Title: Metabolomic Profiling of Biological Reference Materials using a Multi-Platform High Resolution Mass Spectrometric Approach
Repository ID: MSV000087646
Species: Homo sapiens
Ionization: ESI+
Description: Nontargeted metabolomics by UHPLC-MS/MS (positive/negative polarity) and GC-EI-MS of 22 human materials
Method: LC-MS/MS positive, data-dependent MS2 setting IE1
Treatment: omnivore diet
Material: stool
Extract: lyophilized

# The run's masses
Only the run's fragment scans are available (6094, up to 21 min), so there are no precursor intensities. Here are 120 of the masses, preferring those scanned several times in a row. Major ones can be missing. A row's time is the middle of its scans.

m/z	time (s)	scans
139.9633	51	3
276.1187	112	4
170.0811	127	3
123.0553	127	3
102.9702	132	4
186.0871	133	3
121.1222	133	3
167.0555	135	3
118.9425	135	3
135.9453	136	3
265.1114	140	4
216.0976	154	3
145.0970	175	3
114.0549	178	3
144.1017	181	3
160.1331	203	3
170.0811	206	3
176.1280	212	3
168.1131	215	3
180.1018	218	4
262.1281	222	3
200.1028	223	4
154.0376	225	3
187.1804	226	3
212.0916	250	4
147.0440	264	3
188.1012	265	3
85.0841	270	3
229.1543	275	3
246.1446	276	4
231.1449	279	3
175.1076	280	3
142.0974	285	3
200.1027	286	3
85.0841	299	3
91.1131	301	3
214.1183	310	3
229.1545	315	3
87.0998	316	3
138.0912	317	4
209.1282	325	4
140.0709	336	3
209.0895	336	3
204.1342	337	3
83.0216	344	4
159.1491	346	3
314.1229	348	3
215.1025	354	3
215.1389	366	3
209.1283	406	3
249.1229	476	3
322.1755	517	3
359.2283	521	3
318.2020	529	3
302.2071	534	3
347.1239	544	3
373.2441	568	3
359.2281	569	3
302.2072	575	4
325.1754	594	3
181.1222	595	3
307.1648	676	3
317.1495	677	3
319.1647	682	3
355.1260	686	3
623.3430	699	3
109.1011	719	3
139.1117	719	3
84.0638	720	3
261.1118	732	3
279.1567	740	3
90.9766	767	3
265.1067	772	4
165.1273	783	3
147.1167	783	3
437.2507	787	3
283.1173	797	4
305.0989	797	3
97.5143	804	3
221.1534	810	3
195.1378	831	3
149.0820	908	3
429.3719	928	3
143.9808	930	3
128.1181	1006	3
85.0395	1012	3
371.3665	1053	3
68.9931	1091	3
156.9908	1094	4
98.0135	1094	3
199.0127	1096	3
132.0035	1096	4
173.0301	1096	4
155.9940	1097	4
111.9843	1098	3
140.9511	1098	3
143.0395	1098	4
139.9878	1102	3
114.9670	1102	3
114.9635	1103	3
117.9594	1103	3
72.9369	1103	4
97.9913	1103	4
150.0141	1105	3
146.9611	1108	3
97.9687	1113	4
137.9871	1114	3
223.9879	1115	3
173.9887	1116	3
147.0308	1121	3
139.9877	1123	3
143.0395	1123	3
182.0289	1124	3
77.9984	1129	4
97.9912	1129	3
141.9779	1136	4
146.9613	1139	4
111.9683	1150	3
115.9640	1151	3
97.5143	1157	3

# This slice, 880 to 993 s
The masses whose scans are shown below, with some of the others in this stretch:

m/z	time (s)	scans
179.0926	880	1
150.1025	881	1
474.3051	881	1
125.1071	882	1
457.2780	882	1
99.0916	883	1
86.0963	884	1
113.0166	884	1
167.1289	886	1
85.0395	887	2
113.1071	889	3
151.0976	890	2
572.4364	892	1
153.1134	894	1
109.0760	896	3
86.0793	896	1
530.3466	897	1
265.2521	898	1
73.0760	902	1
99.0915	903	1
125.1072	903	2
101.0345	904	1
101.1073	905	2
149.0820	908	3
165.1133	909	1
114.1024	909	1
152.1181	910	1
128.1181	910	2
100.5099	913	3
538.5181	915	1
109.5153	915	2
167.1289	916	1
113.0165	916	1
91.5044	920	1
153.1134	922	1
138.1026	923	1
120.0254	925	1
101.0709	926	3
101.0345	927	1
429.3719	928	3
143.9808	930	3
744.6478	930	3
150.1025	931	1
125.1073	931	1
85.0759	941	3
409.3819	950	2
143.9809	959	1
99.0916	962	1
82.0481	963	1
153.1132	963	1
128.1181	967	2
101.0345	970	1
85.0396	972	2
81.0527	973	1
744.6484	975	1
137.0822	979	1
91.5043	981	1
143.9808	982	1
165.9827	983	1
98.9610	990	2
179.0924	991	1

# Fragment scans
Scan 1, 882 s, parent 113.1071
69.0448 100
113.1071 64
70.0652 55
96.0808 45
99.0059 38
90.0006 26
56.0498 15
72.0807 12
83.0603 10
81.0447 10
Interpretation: Ion C6H13N2+, likely [M+H]+ of C6H12N2; structure open.
Annotated peaks:
  56.0498 = C3H6N+ loss of C3H7N
  69.0448 = C3H5N2+ loss of C3H8
  70.0652 = C4H8N+ loss of C2H5N
  72.0807 = C4H10N+ loss of C2H3N
  83.0603 = C4H7N2+ loss of C2H6
  96.0808 = C6H10N+ loss of NH3
  113.1071 = precursor

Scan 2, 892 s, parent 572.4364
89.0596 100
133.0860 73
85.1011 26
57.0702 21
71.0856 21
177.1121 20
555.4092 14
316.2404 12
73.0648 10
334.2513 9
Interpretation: Tentatively CCCCCCCCCCOCCOCCOCCOCCOCCOCCOCCOCCOCCO or a related isomer (C28H58O10, [M+NH4]+). Class: Organooxygen compounds.
Annotated peaks:
  57.0702 = C4H9+
  71.0856 = C5H11+
  73.0648 = C4H9O+
  85.1011 = C6H13+
  89.0596 = C4H9O2+
  133.0860 = C6H13O3+
  177.1121 = C8H17O4+
  555.4092 = C28H59O10+ loss of NH3

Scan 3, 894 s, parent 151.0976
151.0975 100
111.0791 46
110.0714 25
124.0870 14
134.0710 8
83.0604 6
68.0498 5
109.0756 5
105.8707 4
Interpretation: The ion is C7H11N4+.
Annotated peaks:
  68.0498 = C4H6N+ loss of C3H5N3
  83.0604 = C4H7N2+ loss of C3H4N2
  109.0756 = C6H9N2+ loss of CH2N2
  110.0714 = C5H8N3+ loss of C2H3N
  124.0870 = C6H10N3+ loss of HCN
  134.0710 = C7H8N3+ loss of NH3
  151.0975 = precursor

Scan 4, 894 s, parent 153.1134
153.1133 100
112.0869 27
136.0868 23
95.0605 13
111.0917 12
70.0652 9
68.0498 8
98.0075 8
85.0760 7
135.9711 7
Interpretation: The ion is C7H13N4+.
Annotated peaks:
  68.0498 = C4H6N+ loss of C3H7N3
  70.0652 = C4H8N+ loss of C3H5N3
  85.0760 = C4H9N2+ loss of C3H4N2
  95.0605 = C5H7N2+ loss of C2H6N2
  111.0917 = C6H11N2+ loss of CH2N2
  112.0869 = C5H10N3+ loss of C2H3N
  136.0868 = C7H10N3+ loss of NH3
  153.1133 = precursor

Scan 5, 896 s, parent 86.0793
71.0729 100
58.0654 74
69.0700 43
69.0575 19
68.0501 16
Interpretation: Best ion formula, uncertain: C4H9N2+. The selected precursor is its M+1 isotope peak.

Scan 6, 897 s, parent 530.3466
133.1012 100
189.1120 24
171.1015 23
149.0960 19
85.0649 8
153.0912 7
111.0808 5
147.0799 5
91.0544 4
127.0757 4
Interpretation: Ion C31H48NO6+, likely [M+NH4]+ of C31H44O6; structure open. Class: Benzene and substituted derivatives.
Annotated peaks:
  85.0649 = C5H9O+
  111.0808 = C7H11O+
  133.1012 = C10H13+
  147.0799 = C10H11O+
  149.0960 = C10H13O+
  153.0912 = C9H13O2+
  171.1015 = C9H15O3+
  189.1120 = C9H17O4+

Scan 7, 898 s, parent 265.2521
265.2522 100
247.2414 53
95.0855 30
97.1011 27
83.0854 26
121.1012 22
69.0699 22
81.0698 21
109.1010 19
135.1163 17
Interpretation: FA 18:1, C18H34O2, [M+H-H2O]+ (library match).
Annotated peaks:
  69.0699 = C5H9+
  81.0698 = C6H9+
  83.0854 = C6H11+
  95.0855 = C7H11+
  97.1011 = C7H13+
  109.1010 = C8H13+
  121.1012 = C9H13+
  135.1163 = C10H15+
  247.2414 = C18H31+ loss of H2O
  265.2522 = precursor

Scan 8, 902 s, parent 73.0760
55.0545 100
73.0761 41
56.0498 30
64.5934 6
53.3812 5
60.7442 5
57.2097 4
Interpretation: Ion C3H9N2+, likely [M+H]+ of C3H8N2; structure open.

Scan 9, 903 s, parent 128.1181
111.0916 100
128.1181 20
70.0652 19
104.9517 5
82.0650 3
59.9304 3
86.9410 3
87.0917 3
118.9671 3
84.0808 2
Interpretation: The ion is C6H14N3+.
Annotated peaks:
  70.0652 = C4H8N+ loss of C2H6N2
  111.0916 = C6H11N2+ loss of NH3
  128.1181 = precursor

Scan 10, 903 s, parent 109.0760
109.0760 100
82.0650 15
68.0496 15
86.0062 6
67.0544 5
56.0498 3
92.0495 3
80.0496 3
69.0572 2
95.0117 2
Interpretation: The ion is C6H9N2+.
Annotated peaks:
  56.0498 = C3H6N+ loss of C3H3N
  67.0544 = C5H7+ loss of CH2N2
  68.0496 = C4H6N+ loss of C2H3N
  80.0496 = C5H6N+ loss of CH3N
  82.0650 = C5H8N+ loss of HCN
  92.0495 = C6H6N+ loss of NH3
  109.0760 = precursor

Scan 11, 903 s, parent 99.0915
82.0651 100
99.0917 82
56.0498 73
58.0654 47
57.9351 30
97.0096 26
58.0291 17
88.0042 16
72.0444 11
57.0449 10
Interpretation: The ion is C5H11N2+.
Annotated peaks:
  56.0498 = C3H6N+ loss of C2H5N
  57.0449 = C2H5N2+ loss of C3H6
  58.0654 = C3H8N+ loss of C2H3N
  82.0651 = C5H8N+ loss of NH3
  99.0917 = precursor

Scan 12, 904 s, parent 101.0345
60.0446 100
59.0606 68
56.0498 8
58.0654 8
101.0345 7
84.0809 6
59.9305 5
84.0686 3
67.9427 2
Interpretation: Best ion formula, uncertain: C3H5N2O2+. Much of the strong signal is not assigned to this ion.

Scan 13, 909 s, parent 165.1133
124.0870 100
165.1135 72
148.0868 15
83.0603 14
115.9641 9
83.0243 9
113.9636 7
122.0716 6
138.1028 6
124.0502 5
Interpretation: The ion is C8H13N4+.
Annotated peaks:
  83.0603 = C4H7N2+ loss of C4H6N2
  122.0716 = C6H8N3+ loss of C2H5N
  124.0870 = C6H10N3+ loss of C2H3N
  138.1028 = C7H12N3+ loss of HCN
  148.0868 = C8H10N3+ loss of NH3
  165.1135 = precursor

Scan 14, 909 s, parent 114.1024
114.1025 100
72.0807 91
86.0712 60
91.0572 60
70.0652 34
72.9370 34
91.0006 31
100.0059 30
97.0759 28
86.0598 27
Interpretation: Ion C5H12N3+, likely [M+H]+ of C5H11N3; structure open.

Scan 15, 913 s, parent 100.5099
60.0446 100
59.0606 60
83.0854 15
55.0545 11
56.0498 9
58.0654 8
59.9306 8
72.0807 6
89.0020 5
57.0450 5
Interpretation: No annotation.

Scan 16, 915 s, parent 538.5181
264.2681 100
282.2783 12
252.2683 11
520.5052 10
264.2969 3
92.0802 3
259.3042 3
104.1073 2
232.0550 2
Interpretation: Lipid: Cer 18:1;O2/16:0 (C34H67NO3, [M+H]+).
Annotated peaks:
  252.2683 = C17H34N+
  264.2681 = C18H34N+
  282.2783 = C18H36NO+

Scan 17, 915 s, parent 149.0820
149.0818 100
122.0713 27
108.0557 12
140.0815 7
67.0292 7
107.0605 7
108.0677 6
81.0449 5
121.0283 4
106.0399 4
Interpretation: The ion is C7H9N4+.
Annotated peaks:
  67.0292 = C3H3N2+ loss of C4H6N2
  81.0449 = C4H5N2+ loss of C3H4N2
  106.0399 = C5H4N3+ loss of C2H5N
  107.0605 = C6H7N2+ loss of CH2N2
  108.0557 = C5H6N3+ loss of C2H3N
  108.0677 = C6H8N2+•
  122.0713 = C6H8N3+ loss of HCN
  149.0818 = precursor

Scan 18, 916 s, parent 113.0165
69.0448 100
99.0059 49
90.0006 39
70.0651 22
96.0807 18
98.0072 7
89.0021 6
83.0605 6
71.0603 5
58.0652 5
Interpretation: Unknown.

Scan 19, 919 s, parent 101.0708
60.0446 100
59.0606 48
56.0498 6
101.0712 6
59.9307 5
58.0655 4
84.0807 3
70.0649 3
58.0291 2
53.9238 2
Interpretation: The ion is C4H9N2O+.
Annotated peaks:
  56.0498 = C3H6N+ loss of CH3NO
  59.0606 = C2H7N2+ loss of C2H2O
  60.0446 = C2H6NO+ loss of C2H3N
  101.0712 = precursor

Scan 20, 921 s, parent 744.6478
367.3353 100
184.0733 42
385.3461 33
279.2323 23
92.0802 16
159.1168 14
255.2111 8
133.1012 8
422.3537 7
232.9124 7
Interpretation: Small ions: 159.1168 C12H15+, 133.1012 C10H13+.

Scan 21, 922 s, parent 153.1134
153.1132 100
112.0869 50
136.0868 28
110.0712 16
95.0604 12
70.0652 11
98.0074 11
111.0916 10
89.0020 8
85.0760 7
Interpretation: The ion is C7H13N4+.
Annotated peaks:
  70.0652 = C4H8N+ loss of C3H5N3
  85.0760 = C4H9N2+ loss of C3H4N2
  95.0604 = C5H7N2+ loss of C2H6N2
  110.0712 = C5H8N3+ loss of C2H5N
  111.0916 = C6H11N2+ loss of CH2N2
  112.0869 = C5H10N3+ loss of C2H3N
  136.0868 = C7H10N3+ loss of NH3
  153.1132 = precursor

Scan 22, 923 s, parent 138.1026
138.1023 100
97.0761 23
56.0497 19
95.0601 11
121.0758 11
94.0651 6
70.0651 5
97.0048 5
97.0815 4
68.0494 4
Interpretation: The ion is C7H12N3+.
Annotated peaks:
  56.0497 = C3H6N+ loss of C4H6N2
  68.0494 = C4H6N+ loss of C3H6N2
  70.0651 = C4H8N+ loss of C3H4N2
  94.0651 = C6H8N+ loss of CH4N2
  95.0601 = C5H7N2+ loss of C2H5N
  97.0761 = C5H9N2+ loss of C2H3N
  121.0758 = C7H9N2+ loss of NH3
  138.1023 = precursor

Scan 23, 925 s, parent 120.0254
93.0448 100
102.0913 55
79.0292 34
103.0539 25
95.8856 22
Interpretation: No annotation.

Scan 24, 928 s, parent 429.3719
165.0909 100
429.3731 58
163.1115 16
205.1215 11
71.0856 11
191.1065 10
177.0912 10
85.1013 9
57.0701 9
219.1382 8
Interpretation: The ion is C29H49O2+. Class: Prenol lipids.
Possible structures (probability):
  Cc1c(C)c2c(c(C)c1O)C=CC(C)(CCCC(C)CCCC(C)CCCC(C)C)O2 as [M+H]+: 12%
  Tocopherylquinone, CC1=C(C)C(=O)C(CCC(C)(O)CCCC(C)CCCC(C)CCCC(C)C)=C(C)C1=O as [M+H-H2O]+: 9%
  Cc1c(C)c2c(c(C)c1O)CCC(C)(CCCC(C)CCCC(C)CCCC(C)(C)O)O2 as [M+H-H2O]+: 4%
  13-hydroxy-alpha-tocopherol, Cc1c(C)c2c(c(C)c1O)CCC(C)(CCCC(C)CCCC(C)CCCC(C)CO)O2 as [M+H-H2O]+: 3%
  something else: 72%
Annotated peaks:
  57.0701 = C4H9+
  71.0856 = C5H11+
  85.1013 = C6H13+
  163.1115 = C11H15O+
  165.0909 = C10H13O2+
  177.0912 = C11H13O2+
  191.1065 = C12H15O2+
  205.1215 = C13H17O2+
  219.1382 = C14H19O2+
  429.3731 = precursor

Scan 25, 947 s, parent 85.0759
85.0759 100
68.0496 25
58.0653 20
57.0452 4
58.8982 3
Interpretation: The ion is C4H9N2+. A better scan would help confirm this.
Possible structures for C4H8N2 [M+H]+ (probability):
  4-aminobutanenitrile, N#CCCCN: 10%
  2-methylpropane-1,3-diimine, CC(C=N)C=N: 3%
  something else: 87%
Annotated peaks:
  57.0452 = C2H5N2+ loss of C2H4
  58.0653 = C3H8N+ loss of HCN
  68.0496 = C4H6N+ loss of NH3
  85.0759 = precursor

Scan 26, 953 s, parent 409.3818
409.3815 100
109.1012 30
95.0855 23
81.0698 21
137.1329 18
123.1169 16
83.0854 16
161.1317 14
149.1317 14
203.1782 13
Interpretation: Small ions: 137.1329 C10H17+, 123.1169 C9H15+, 109.1012 C8H13+, 95.0855 C7H11+, 83.0854 C6H11+, 81.0698 C6H9+. Formula candidates: C30H49+ 0.26.

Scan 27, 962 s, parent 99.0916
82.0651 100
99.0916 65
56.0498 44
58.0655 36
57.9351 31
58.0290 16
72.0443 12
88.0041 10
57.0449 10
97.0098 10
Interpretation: The ion is C5H11N2+.
Annotated peaks:
  56.0498 = C3H6N+ loss of C2H5N
  57.0449 = C2H5N2+ loss of C3H6
  58.0655 = C3H8N+ loss of C2H3N
  82.0651 = C5H8N+ loss of NH3
  99.0916 = precursor

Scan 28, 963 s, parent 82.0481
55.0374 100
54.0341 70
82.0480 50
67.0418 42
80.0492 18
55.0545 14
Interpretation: The ion is C4H5N2+. The selected precursor is its M+1 isotope peak.

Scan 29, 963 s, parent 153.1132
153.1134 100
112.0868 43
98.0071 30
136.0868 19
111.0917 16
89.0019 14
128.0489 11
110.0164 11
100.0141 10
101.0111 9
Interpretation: Best ion formula, uncertain: C7H13N4+.

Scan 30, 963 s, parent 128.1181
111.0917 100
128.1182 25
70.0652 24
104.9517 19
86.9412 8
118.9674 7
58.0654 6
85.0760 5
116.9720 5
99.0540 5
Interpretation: The ion is C6H14N3+.
Annotated peaks:
  58.0654 = C3H8N+ loss of C3H6N2
  70.0652 = C4H8N+ loss of C2H6N2
  85.0760 = C4H9N2+ loss of C2H5N
  111.0917 = C6H11N2+ loss of NH3
  128.1182 = precursor

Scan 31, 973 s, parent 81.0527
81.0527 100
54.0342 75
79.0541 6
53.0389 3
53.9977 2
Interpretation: No annotation.

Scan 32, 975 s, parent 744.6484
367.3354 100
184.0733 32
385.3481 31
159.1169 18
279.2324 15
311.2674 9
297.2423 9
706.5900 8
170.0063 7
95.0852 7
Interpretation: Small ions: 159.1169 C12H15+, 95.0852 C7H11+.

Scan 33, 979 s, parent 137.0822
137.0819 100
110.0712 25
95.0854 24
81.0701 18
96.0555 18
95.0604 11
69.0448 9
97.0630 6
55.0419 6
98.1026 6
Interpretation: The ion is C6H9N4+.
Annotated peaks:
  69.0448 = C3H5N2+ loss of C3H4N2
  95.0604 = C5H7N2+ loss of CH2N2
  96.0555 = C4H6N3+ loss of C2H3N
  110.0712 = C5H8N3+ loss of HCN
  137.0819 = precursor

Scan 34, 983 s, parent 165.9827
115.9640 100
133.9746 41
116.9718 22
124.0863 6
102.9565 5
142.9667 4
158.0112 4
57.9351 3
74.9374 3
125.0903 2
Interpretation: Likely inorganic or metal-containing ion.

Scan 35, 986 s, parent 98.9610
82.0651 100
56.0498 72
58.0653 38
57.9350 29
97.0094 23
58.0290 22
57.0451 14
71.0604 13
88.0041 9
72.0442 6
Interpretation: Not annotated.

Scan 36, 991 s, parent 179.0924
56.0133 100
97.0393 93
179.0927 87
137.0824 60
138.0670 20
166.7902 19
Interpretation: Ion C8H11N4O+, likely [M+H]+ of C8H10N4O; structure open.
Annotated peaks:
  56.0133 = C2H2NO+
  97.0393 = C4H5N2O+ loss of C4H6N2
  137.0824 = C6H9N4+ loss of C2H2O
  138.0670 = C6H8N3O+ loss of C2H3N
  179.0927 = precursor

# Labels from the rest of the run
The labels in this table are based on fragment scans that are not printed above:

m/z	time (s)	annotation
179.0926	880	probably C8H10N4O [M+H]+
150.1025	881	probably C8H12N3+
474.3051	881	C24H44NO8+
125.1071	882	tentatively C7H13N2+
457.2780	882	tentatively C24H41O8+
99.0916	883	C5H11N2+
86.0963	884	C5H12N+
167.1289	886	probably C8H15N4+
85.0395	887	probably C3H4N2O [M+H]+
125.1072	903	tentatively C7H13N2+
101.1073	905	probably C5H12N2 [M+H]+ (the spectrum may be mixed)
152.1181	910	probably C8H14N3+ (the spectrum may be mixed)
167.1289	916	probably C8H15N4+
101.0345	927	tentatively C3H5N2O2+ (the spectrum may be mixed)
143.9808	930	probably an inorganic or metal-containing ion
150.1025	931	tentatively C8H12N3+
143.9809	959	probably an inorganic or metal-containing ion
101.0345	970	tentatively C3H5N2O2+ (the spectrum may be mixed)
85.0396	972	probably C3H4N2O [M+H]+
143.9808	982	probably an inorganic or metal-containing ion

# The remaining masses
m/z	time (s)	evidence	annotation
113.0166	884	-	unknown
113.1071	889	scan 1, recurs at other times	probably C6H12N2 [M+H]+ (perhaps background, or a peak's tail)
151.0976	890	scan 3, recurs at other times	C7H11N4+ (perhaps background, or a peak's tail)
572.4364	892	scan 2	tentatively CCCCCCCCCCOCCOCCOCCOCCOCCOCCOCCOCCOCCO or an isomer, C28H58O10 [M+NH4]+, usually a lab contaminant
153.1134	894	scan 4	C7H13N4+
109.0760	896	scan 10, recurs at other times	C6H9N2+ (perhaps background, or a peak's tail)
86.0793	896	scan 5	perhaps an isotope peak of C4H9N2+
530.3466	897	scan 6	probably C31H44O6 [M+NH4]+
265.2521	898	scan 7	putatively FA 18:1, C18H34O2 [M+H-H2O]+
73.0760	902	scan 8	probably C3H8N2 [M+H]+
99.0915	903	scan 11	C5H11N2+
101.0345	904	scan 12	tentatively C3H5N2O2+ (the spectrum may be mixed)
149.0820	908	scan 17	C7H9N4+
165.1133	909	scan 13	C8H13N4+
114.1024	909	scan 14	probably C5H11N3 [M+H]+
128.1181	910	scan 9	C6H14N3+
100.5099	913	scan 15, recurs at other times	unknown (perhaps background, or a peak's tail)
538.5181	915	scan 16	Cer 18:1;O2/16:0, C34H67NO3 [M+H]+
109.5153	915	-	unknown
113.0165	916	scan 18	unknown
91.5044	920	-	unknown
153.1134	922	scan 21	C7H13N4+
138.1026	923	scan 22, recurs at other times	C7H12N3+ (perhaps background, or a peak's tail)
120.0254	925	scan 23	unknown
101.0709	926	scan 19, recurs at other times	C4H9N2O+ (perhaps background, or a peak's tail)
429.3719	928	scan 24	C29H49O2+
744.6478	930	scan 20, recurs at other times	unknown (perhaps background, or a peak's tail)
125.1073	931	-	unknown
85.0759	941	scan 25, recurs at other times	probably C4H9N2+ (perhaps background, or a peak's tail)
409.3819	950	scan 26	unknown
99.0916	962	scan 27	C5H11N2+
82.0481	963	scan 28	perhaps an isotope peak of C4H5N2+
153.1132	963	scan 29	tentatively C7H13N4+
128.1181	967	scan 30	C6H14N3+
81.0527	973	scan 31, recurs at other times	unknown (perhaps background, or a peak's tail)
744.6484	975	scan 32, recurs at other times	unknown (perhaps background, or a peak's tail)
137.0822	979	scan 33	C6H9N4+
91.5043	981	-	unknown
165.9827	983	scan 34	probably an inorganic or metal-containing ion
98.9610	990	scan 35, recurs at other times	unknown (perhaps background, or a peak's tail)
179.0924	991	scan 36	probably C8H10N4O [M+H]+